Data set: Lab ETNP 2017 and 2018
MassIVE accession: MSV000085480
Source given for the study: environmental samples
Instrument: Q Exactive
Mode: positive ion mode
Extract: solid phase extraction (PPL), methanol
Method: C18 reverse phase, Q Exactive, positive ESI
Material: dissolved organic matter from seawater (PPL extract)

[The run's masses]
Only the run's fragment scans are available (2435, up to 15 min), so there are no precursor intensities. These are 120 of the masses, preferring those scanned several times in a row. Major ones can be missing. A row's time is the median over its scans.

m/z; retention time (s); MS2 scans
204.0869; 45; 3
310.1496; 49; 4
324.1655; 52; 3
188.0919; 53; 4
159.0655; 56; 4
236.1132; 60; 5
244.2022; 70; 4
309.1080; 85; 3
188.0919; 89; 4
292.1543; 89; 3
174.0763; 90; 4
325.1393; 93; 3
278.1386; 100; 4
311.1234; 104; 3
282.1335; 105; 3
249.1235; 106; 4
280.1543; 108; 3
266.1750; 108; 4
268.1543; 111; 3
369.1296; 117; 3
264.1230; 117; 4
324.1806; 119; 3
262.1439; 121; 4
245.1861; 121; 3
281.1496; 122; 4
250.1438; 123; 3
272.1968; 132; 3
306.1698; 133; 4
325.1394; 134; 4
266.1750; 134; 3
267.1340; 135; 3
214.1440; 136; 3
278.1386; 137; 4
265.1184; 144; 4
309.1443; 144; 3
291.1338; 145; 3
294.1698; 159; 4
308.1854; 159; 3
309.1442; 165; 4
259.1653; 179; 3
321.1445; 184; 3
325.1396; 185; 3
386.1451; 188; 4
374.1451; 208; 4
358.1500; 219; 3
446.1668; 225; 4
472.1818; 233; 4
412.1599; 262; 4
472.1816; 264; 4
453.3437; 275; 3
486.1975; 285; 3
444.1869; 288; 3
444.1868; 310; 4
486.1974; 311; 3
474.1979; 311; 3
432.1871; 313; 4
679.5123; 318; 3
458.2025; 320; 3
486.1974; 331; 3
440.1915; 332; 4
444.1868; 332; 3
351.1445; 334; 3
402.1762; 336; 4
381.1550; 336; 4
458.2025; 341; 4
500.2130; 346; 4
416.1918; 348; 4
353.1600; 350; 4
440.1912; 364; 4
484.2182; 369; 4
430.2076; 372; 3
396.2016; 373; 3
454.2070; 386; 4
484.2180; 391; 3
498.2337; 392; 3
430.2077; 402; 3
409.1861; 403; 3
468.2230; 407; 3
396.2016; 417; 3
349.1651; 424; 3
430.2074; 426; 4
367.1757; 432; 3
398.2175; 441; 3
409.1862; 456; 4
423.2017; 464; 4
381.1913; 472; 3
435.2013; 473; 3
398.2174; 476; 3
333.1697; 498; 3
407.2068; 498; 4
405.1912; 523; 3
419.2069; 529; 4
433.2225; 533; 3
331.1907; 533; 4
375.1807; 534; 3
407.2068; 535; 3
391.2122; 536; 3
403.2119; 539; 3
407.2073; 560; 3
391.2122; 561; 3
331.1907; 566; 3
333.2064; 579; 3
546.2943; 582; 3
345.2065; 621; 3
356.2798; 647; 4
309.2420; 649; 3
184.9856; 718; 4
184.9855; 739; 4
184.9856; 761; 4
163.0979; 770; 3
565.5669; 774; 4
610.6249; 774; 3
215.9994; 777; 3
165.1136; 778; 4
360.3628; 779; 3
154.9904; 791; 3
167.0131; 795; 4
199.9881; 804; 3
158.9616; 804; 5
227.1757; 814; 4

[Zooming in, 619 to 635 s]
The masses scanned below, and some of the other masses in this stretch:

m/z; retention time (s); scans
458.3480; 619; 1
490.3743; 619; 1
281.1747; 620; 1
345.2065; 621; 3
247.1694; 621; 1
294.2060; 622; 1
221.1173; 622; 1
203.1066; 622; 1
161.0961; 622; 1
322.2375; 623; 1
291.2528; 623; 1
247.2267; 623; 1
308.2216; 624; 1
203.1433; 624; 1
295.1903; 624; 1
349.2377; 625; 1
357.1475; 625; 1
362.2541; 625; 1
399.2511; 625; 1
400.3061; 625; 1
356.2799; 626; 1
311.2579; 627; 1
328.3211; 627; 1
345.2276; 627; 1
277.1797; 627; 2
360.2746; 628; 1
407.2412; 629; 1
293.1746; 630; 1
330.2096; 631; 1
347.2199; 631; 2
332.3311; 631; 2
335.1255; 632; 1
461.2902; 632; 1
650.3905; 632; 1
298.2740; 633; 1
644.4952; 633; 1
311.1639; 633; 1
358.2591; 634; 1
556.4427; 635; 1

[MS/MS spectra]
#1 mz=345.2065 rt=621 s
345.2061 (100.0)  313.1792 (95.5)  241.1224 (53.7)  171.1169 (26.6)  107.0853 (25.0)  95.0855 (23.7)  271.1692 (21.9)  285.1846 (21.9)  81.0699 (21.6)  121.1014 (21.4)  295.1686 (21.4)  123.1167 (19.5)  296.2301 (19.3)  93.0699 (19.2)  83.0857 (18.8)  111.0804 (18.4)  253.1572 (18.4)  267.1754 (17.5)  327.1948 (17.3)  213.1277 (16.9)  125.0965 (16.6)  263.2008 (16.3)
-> The ion is C21H29O4+.
Annotated peaks:
345.2061 C21H29O4+ (precursor)
327.1948 C21H27O3+ (H2O lost)
313.1792 C20H25O3+ (CH4O lost)
295.1686 C20H23O2+
285.1846 C19H25O2+ (C2H4O2 lost)
271.1692 C18H23O2+ (C3H6O2 lost)
267.1754 C19H23O+ (C2H6O3 lost)
263.2008 C17H27O2+ (C4H2O2 lost)
241.1224 C16H17O2+
213.1277 C15H17O+
171.1169 C13H15+
125.0965 C8H13O+
123.1167 C9H15+
121.1014 C9H13+
111.0804 C7H11O+
107.0853 C8H11+
95.0855 C7H11+
93.0699 C7H9+
83.0857 C6H11+
81.0699 C6H9+

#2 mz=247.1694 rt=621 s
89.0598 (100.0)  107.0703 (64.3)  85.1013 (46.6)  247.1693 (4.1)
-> Likely formula C16H22O2 ([M+H]+, ion C16H23O2+).
Annotated peaks:
247.1693 C16H23O2+ (precursor)
85.1013 C6H13+

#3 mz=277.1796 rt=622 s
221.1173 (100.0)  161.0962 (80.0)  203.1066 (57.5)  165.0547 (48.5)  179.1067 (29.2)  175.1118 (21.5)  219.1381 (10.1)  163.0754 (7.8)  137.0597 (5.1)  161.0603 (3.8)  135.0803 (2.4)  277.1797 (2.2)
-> The ion is C17H25O3+.
Annotated peaks:
277.1797 C17H25O3+ (precursor)
221.1173 C13H17O3+ (C4H8 lost)
219.1381 C14H19O2+ (C3H6O lost)
203.1066 C13H15O2+ (C4H10O lost)
179.1067 C11H15O2+ (C6H10O lost)
175.1118 C12H15O+
165.0547 C9H9O3+
163.0754 C10H11O2+
161.0962 C11H13O+
137.0597 C8H9O2+

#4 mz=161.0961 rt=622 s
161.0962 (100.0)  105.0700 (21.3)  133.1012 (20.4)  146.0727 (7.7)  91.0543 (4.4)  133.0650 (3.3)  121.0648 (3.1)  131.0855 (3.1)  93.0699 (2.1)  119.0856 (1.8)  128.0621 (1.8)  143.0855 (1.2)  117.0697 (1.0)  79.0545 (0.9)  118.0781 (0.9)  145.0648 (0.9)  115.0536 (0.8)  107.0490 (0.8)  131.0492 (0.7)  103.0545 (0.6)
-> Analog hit: 4-Phenyl-3-buten-2-one | CC(=O)C=Cc1ccccc1 | [M+H]+ | delta +14.0157 | +CH2. That gives C11H12O ([M+H]+). Likely change: one more CH2 (methylated form or homolog). Treat the relationship as a lead only.
Annotated peaks:
161.0962 C11H13O+ (precursor)
146.0727 C10H10O+•
145.0648 C10H9O+ (CH4 lost)
143.0855 C11H11+ (H2O lost)
133.1012 C10H13+ (CO lost)
131.0855 C10H11+ (CH2O lost)
131.0492 C9H7O+ (C2H6 lost)
121.0648 C8H9O+ (C3H4 lost)
119.0856 C9H11+ (C2H2O lost)
117.0697 C9H9+ (C2H4O lost)
115.0536 C9H7+ (C2H6O lost)
107.0490 C7H7O+ (C4H6 lost)
105.0700 C8H9+ (C3H4O lost)
103.0545 C8H7+ (C3H6O lost)
93.0699 C7H9+ (C4H4O lost)
91.0543 C7H7+ (C4H6O lost)
79.0545 C6H7+ (C5H6O lost)

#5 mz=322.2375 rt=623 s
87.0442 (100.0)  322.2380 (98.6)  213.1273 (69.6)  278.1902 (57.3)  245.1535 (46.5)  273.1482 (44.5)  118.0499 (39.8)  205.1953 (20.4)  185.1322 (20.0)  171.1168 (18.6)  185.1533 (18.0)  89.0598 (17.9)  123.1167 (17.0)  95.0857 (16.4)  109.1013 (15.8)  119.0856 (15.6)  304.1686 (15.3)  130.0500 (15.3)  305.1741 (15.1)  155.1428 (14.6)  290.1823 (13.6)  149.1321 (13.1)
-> The ion is C19H32NO3+.
Annotated peaks:
322.2380 C19H32NO3+ (precursor)
245.1535 C16H21O2+
205.1953 C15H25+
185.1533 C11H21O2+
171.1168 C13H15+
155.1428 C10H19O+
149.1321 C11H17+
123.1167 C9H15+
119.0856 C9H11+
109.1013 C8H13+
95.0857 C7H11+
87.0442 C4H7O2+

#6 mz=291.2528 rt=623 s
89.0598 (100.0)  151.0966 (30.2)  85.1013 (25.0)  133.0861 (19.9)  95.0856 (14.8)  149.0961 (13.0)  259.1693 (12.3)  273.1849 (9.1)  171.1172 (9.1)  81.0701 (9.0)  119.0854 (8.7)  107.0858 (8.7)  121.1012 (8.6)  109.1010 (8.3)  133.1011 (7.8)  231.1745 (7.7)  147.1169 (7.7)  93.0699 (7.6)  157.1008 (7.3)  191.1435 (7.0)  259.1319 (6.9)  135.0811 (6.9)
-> Likely formula C16H34O4 ([M+H]+, ion C16H35O4+). A better scan would help confirm this.
Ranked candidates for C16H34O4 [M+H]+:
22% 2-[2-(2-decoxyethoxy)ethoxy]ethanol, CCCCCCCCCCOCCOCCOCCO
78% something else
Annotated peaks:
151.0966 C6H15O4+
147.1169 C11H15+
133.1011 C10H13+
121.1012 C9H13+
119.0854 C9H11+
109.1010 C8H13+
107.0858 C8H11+
95.0856 C7H11+
93.0699 C7H9+
85.1013 C6H13+
81.0701 C6H9+

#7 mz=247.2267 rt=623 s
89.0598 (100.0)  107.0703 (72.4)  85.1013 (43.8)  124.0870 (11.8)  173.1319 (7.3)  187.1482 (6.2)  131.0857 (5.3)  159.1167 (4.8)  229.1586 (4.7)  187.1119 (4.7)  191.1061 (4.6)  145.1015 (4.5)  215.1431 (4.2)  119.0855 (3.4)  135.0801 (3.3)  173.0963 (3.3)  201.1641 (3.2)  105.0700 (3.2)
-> Likely formula C14H30O3 ([M+H]+, ion C14H31O3+).
Annotated peaks:
107.0703 C4H11O3+
85.1013 C6H13+

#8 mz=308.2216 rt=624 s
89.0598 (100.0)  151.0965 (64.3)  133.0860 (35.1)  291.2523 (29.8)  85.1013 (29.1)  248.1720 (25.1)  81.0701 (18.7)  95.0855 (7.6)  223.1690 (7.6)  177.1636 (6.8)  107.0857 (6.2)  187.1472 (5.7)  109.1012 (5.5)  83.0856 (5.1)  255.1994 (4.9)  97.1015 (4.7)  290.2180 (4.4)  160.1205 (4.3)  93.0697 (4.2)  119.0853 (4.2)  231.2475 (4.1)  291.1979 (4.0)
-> Ion formula probably C18H30NO3+. A better scan would help confirm this.
Annotated peaks:
223.1690 C14H23O2+ (C4H7NO lost)
187.1472 C14H19+
177.1636 C13H21+
119.0853 C9H11+
109.1012 C8H13+
107.0857 C8H11+
97.1015 C7H13+
95.0855 C7H11+
93.0697 C7H9+
85.1013 C6H13+
83.0856 C6H11+
81.0701 C6H9+

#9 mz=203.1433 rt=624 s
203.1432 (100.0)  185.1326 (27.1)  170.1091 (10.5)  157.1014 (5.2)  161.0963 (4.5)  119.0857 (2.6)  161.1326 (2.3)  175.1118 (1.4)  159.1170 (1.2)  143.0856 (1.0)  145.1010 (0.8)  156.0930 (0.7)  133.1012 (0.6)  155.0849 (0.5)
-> The ion is C14H19O+.
Annotated peaks:
203.1432 C14H19O+ (precursor)
185.1326 C14H17+ (H2O lost)
175.1118 C12H15O+ (C2H4 lost)
170.1091 C13H14+•
161.1326 C12H17+ (C2H2O lost)
161.0963 C11H13O+ (C3H6 lost)
159.1170 C12H15+ (C2H4O lost)
157.1014 C12H13+ (C2H6O lost)
119.0857 C9H11+ (C5H8O lost)

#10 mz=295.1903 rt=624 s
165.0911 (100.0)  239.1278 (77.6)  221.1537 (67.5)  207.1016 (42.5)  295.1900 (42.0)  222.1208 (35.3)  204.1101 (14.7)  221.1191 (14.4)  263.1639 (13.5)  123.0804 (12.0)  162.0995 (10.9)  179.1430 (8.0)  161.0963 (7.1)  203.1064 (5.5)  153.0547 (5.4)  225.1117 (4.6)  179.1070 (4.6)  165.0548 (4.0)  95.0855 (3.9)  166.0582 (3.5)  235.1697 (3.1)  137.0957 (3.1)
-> Likely formula C17H26O4 ([M+H]+, ion C17H27O4+).
Annotated peaks:
295.1900 C17H27O4+ (precursor)
263.1639 C16H23O3+ (CH4O lost)
239.1278 C13H19O4+ (C4H8 lost)
225.1117 C12H17O4+ (C5H10 lost)
221.1537 C14H21O2+ (C3H6O2 lost)
207.1016 C12H15O3+ (C5H12O lost)
179.1430 C12H19O+
179.1070 C11H15O2+
165.0911 C10H13O2+
161.0963 C11H13O+
153.0547 C8H9O3+
123.0804 C8H11O+

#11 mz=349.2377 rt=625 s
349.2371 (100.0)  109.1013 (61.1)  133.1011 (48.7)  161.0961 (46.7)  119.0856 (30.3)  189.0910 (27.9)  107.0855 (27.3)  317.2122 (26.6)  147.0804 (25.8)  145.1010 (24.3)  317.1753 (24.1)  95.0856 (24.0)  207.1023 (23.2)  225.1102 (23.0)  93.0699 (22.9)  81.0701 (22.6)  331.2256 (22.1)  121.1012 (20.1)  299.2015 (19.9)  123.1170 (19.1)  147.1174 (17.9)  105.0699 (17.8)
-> The ion is C21H33O4+.
Annotated peaks:
349.2371 C21H33O4+ (precursor)
331.2256 C21H31O3+ (H2O lost)
317.2122 C20H29O3+ (CH4O lost)
299.2015 C20H27O2+
207.1023 C12H15O3+
189.0910 C12H13O2+
161.0961 C11H13O+
147.1174 C11H15+
147.0804 C10H11O+
145.1010 C11H13+
133.1011 C10H13+
123.1170 C9H15+
121.1012 C9H13+
119.0856 C9H11+
109.1013 C8H13+
107.0855 C8H11+
105.0699 C8H9+
95.0856 C7H11+
93.0699 C7H9+
81.0701 C6H9+

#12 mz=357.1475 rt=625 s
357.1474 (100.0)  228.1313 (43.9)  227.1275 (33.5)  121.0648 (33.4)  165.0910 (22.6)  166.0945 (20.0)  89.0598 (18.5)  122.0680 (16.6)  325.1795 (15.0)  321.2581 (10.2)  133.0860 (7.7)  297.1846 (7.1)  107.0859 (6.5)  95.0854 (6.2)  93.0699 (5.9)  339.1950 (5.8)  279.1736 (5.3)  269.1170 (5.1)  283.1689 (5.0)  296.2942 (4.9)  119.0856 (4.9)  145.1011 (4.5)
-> Small ions: 145.1011 C11H13+, 133.0860 C6H13O3+, 121.0648 C8H9O+, 119.0856 C9H11+, 107.0859 C8H11+, 95.0854 C7H11+, 93.0699 C7H9+, 89.0598 C4H9O2+. Possible markers: 133.0860 (polyethylene glycol unit), 89.0598 (polyethylene glycol unit).

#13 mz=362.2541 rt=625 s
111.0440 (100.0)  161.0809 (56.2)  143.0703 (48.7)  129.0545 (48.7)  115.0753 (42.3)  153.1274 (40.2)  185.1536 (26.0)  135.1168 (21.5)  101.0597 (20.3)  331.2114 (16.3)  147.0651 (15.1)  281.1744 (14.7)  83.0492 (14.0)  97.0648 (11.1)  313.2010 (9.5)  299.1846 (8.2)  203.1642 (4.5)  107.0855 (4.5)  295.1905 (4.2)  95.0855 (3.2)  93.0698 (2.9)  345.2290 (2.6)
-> The ion is C18H36NO6+.
Annotated peaks:
331.2114 C17H31O6+ (CH5N lost)
313.2010 C17H29O5+
299.1846 C16H27O5+
295.1905 C17H27O4+
281.1744 C16H25O4+
203.1642 C11H23O3+
185.1536 C11H21O2+
161.0809 C7H13O4+
153.1274 C10H17O+
147.0651 C6H11O4+
143.0703 C7H11O3+
135.1168 C10H15+
129.0545 C6H9O3+
115.0753 C6H11O2+
111.0440 C6H7O2+
107.0855 C8H11+
101.0597 C5H9O2+
97.0648 C6H9O+
83.0492 C5H7O+

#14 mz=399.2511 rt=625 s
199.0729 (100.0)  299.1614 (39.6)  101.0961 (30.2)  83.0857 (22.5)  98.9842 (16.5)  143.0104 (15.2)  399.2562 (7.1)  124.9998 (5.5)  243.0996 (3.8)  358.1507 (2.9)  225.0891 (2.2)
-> Neutral formula C18H39O7P ([M+H]+); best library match Tri(butoxyethyl)phosphate, SMILES CCCCOCCOP(=O)(OCCOCCCC)OCCOCCCC.
Annotated peaks:
299.1614 C12H28O6P+ (piece *OP(=O)(OCCOCCCC)OCCOCCCC)
243.0996 C8H20O6P+
225.0891 C8H18O5P+
199.0729 C6H16O5P+
143.0104 C2H8O5P+
124.9998 C2H6O4P+
101.0961 C6H13O+ (piece *CCOCCCC)
98.9842 H4O4P+
83.0857 C6H11+

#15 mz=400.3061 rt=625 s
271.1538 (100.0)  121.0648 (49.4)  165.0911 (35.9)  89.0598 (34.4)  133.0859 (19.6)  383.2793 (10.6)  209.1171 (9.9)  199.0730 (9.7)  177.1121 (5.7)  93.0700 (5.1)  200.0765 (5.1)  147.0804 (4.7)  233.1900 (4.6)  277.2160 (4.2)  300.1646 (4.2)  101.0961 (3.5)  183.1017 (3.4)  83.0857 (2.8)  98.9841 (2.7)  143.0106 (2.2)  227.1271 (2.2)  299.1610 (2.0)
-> [M+NH4]+ of C22H38O5; a weak lead is Triton X-45(n=4), CC(C)(C)CC(C)(C)c1ccc(OCCOCCOCCOCCO)cc1 or something close to it.
Ranked candidates for C22H38O5 [M+NH4]+:
35% Triton X-45(n=4), CC(C)(C)CC(C)(C)c1ccc(OCCOCCOCCOCCO)cc1
65% something else
Annotated peaks:
383.2793 C22H39O5+ (NH3 lost)
271.1538 C14H23O5+
209.1171 C12H17O3+
165.0911 C10H13O2+
147.0804 C10H11O+
121.0648 C8H9O+
93.0700 C7H9+

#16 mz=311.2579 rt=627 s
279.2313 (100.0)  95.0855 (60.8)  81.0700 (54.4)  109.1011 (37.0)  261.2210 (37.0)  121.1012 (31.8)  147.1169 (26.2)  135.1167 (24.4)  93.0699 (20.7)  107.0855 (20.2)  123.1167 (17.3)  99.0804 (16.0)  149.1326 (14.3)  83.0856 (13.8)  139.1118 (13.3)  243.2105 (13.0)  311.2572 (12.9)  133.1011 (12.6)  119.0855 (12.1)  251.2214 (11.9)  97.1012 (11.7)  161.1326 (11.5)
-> The ion is C19H35O3+.
Annotated peaks:
311.2572 C19H35O3+ (precursor)
279.2313 C18H31O2+ (CH4O lost)
261.2210 C18H29O+
243.2105 C18H27+
161.1326 C12H17+
149.1326 C11H17+
147.1169 C11H15+
139.1118 C9H15O+
135.1167 C10H15+
133.1011 C10H13+
123.1167 C9H15+
121.1012 C9H13+
119.0855 C9H11+
109.1011 C8H13+
107.0855 C8H11+
99.0804 C6H11O+
97.1012 C7H13+
95.0855 C7H11+
93.0699 C7H9+
83.0856 C6H11+
81.0700 C6H9+

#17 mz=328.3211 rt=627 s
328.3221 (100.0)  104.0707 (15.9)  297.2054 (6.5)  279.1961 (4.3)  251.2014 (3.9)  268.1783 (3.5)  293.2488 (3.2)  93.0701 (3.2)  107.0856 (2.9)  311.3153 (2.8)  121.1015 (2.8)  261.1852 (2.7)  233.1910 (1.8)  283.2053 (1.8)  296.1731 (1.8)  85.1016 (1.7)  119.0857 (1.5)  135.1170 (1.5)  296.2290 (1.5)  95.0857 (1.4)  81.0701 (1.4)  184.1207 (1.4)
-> The ion is C20H42NO2+.

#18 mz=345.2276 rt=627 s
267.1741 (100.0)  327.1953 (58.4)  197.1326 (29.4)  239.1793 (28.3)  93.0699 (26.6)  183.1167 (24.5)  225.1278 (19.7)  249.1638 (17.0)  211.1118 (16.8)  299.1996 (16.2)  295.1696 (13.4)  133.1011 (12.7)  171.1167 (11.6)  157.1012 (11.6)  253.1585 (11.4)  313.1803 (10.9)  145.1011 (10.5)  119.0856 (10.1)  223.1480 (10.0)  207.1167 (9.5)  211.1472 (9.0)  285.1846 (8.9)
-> The ion is C18H33O6+. This ion alone may not settle the call. Much of the strong signal is not assigned to this ion.

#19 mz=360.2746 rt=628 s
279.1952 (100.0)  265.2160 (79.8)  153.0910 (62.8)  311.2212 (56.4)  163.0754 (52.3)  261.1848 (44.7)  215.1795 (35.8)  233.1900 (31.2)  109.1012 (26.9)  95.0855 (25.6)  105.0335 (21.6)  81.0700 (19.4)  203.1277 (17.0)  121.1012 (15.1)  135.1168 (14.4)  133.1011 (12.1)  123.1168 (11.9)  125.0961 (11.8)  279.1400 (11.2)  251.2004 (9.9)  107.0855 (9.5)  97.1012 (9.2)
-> Likely formula C19H34O5 ([M+NH4]+, ion C19H38NO5+).
Annotated peaks:
311.2212 C18H31O4+
279.1952 C17H27O3+
265.2160 C17H29O2+
261.1848 C17H25O2+
251.2004 C16H27O2+
233.1900 C16H25O+
215.1795 C16H23+
203.1277 C10H19O4+
163.0754 C10H11O2+
153.0910 C9H13O2+
135.1168 C10H15+
133.1011 C10H13+
125.0961 C8H13O+
123.1168 C9H15+
121.1012 C9H13+
109.1012 C8H13+
107.0855 C8H11+
105.0335 C7H5O+
97.1012 C7H13+
95.0855 C7H11+
81.0700 C6H9+

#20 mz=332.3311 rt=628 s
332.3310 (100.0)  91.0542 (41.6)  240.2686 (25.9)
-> [M]+ of C23H42N: Benzyl-dimethyl-tetradecylammonium, CCCCCCCCCCCCCC[N+](C)(C)Cc1ccccc1, or an isomer much like it.
Annotated peaks:
332.3310 C23H42N+ (precursor)
240.2686 C16H34N+ (C7H8 lost)
91.0542 C7H7+

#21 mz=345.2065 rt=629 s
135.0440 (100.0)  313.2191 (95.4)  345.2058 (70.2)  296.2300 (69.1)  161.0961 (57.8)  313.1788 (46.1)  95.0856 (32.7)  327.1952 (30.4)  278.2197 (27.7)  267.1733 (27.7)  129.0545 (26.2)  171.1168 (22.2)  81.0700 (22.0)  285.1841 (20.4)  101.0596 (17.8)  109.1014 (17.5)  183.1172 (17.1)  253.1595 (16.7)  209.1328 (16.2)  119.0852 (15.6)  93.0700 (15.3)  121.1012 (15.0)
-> The ion is C21H29O4+.
Annotated peaks:
345.2058 C21H29O4+ (precursor)
327.1952 C21H27O3+ (H2O lost)
313.1788 C20H25O3+ (CH4O lost)
285.1841 C19H25O2+ (C2H4O2 lost)
267.1733 C19H23O+ (C2H6O3 lost)
253.1595 C18H21O+ (C3H8O3 lost)
209.1328 C16H17+
183.1172 C14H15+
171.1168 C13H15+
161.0961 C11H13O+
135.0440 C8H7O2+
129.0545 C6H9O3+
121.1012 C9H13+
119.0852 C9H11+
109.1014 C8H13+
101.0596 C5H9O2+
95.0856 C7H11+
93.0700 C7H9+
81.0700 C6H9+

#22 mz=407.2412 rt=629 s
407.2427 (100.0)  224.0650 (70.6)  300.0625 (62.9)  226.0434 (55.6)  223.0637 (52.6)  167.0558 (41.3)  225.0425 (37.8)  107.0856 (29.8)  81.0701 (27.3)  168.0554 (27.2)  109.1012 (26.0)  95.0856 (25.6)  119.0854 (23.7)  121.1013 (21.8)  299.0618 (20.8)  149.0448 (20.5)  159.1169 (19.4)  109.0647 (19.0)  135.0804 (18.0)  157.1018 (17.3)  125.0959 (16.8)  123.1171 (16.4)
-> Ion formula probably C23H35O6+. This ion alone may not settle the call.
Annotated peaks:
407.2427 C23H35O6+ (precursor)
167.0558 C5H11O6+
159.1169 C12H15+
157.1018 C12H13+
149.0448 C5H9O5+
135.0804 C9H11O+
125.0959 C8H13O+
123.1171 C9H15+
121.1013 C9H13+
119.0854 C9H11+
109.1012 C8H13+
109.0647 C7H9O+
107.0856 C8H11+
95.0856 C7H11+
81.0701 C6H9+

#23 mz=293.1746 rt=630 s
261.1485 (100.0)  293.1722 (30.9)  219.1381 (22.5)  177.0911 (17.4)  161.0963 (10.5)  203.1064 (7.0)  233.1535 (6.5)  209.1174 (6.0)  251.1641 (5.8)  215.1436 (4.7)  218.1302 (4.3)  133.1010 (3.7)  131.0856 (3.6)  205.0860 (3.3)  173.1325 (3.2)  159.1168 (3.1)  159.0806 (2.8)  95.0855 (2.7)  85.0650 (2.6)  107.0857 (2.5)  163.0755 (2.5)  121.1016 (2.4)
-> Likely formula C17H24O4 ([M+H]+, ion C17H25O4+).
Annotated peaks:
293.1722 C17H25O4+ (precursor)
261.1485 C16H21O3+ (CH4O lost)
251.1641 C15H23O3+ (C2H2O lost)
233.1535 C15H21O2+ (C2H4O2 lost)
219.1381 C14H19O2+ (C3H6O2 lost)
215.1436 C15H19O+ (C2H6O3 lost)
209.1174 C12H17O3+ (C5H8O lost)
203.1064 C13H15O2+ (C4H10O2 lost)
177.0911 C11H13O2+
161.0963 C11H13O+

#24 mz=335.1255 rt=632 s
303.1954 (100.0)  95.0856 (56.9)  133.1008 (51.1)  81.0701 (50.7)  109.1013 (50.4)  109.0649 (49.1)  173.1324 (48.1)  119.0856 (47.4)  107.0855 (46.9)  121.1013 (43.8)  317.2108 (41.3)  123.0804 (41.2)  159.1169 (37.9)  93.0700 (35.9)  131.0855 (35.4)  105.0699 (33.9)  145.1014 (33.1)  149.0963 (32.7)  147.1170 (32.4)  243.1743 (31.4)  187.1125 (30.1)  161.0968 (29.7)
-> The ion is C19H20NaO4+. Class: Benzene and substituted derivatives. This ion alone may not settle the call.
Annotated peaks:
187.1125 C13H15O+
173.1324 C13H17+
161.0968 C11H13O+
159.1169 C12H15+
149.0963 C10H13O+
147.1170 C11H15+
145.1014 C11H13+
133.1008 C10H13+
131.0855 C10H11+
123.0804 C8H11O+
121.1013 C9H13+
119.0856 C9H11+
109.1013 C8H13+
109.0649 C7H9O+
107.0855 C8H11+
105.0699 C8H9+
95.0856 C7H11+
93.0700 C7H9+
81.0701 C6H9+

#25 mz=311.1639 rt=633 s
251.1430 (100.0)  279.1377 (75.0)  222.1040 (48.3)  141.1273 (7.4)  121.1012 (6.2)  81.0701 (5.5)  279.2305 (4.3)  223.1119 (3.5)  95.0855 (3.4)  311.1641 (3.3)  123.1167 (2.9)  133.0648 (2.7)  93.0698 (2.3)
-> The ion is C20H23O3+.
Annotated peaks:
311.1641 C20H23O3+ (precursor)
279.1377 C19H19O2+ (CH4O lost)
251.1430 C18H19O+ (C2H4O2 lost)
222.1040 C16H14O+•
141.1273 C9H17O+
121.1012 C9H13+
81.0701 C6H9+

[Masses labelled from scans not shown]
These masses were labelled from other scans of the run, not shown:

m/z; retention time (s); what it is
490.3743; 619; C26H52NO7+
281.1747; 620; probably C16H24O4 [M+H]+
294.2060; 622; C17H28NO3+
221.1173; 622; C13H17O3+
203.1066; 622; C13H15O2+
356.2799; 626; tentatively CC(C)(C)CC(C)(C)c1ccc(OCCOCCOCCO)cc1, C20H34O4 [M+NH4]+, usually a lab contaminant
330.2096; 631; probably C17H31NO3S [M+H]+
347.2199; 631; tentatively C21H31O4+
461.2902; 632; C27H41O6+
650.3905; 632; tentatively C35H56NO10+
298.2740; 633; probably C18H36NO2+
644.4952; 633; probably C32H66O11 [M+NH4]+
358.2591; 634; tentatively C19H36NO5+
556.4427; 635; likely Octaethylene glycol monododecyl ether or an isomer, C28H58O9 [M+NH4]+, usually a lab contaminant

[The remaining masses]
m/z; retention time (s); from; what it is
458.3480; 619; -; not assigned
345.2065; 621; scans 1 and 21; C21H29O4+
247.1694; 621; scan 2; probably C16H22O2 [M+H]+
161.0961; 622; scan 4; probably C11H12O [M+H]+
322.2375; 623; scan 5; C19H32NO3+
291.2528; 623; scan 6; probably C16H34O4 [M+H]+
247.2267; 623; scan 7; probably C14H30O3 [M+H]+
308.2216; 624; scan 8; tentatively C18H30NO3+
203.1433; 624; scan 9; C14H19O+
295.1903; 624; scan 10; probably C17H26O4 [M+H]+
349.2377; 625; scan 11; C21H33O4+
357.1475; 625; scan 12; not assigned
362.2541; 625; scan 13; C18H36NO6+
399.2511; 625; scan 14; putatively Tri(butoxyethyl)phosphate, C18H39O7P [M+H]+, usually a lab contaminant
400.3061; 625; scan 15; tentatively Triton X-45(n=4) or an isomer, C22H38O5 [M+NH4]+, usually a lab contaminant
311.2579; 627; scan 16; C19H35O3+
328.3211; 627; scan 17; probably C20H42NO2+
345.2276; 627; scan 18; probably C18H33O6+ (the spectrum may be mixed)
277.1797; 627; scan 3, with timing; probably [M+H-H2O]+ of the molecule that gives 295.1903 (C17H26O4)
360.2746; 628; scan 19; probably C19H34O5 [M+NH4]+
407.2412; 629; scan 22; tentatively C23H35O6+
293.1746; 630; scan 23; probably C17H24O4 [M+H]+
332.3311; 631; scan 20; Benzyl-dimethyl-tetradecylammonium or an isomer, C23H42N [M]+, usually a lab contaminant
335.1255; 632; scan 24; probably C19H20NaO4+
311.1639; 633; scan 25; C20H23O3+

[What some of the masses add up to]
- At 624 s, 2 masses probably come from one molecule, C17H26O4: 295.1903 [M+H]+ and 277.1797 [M+H-H2O]+.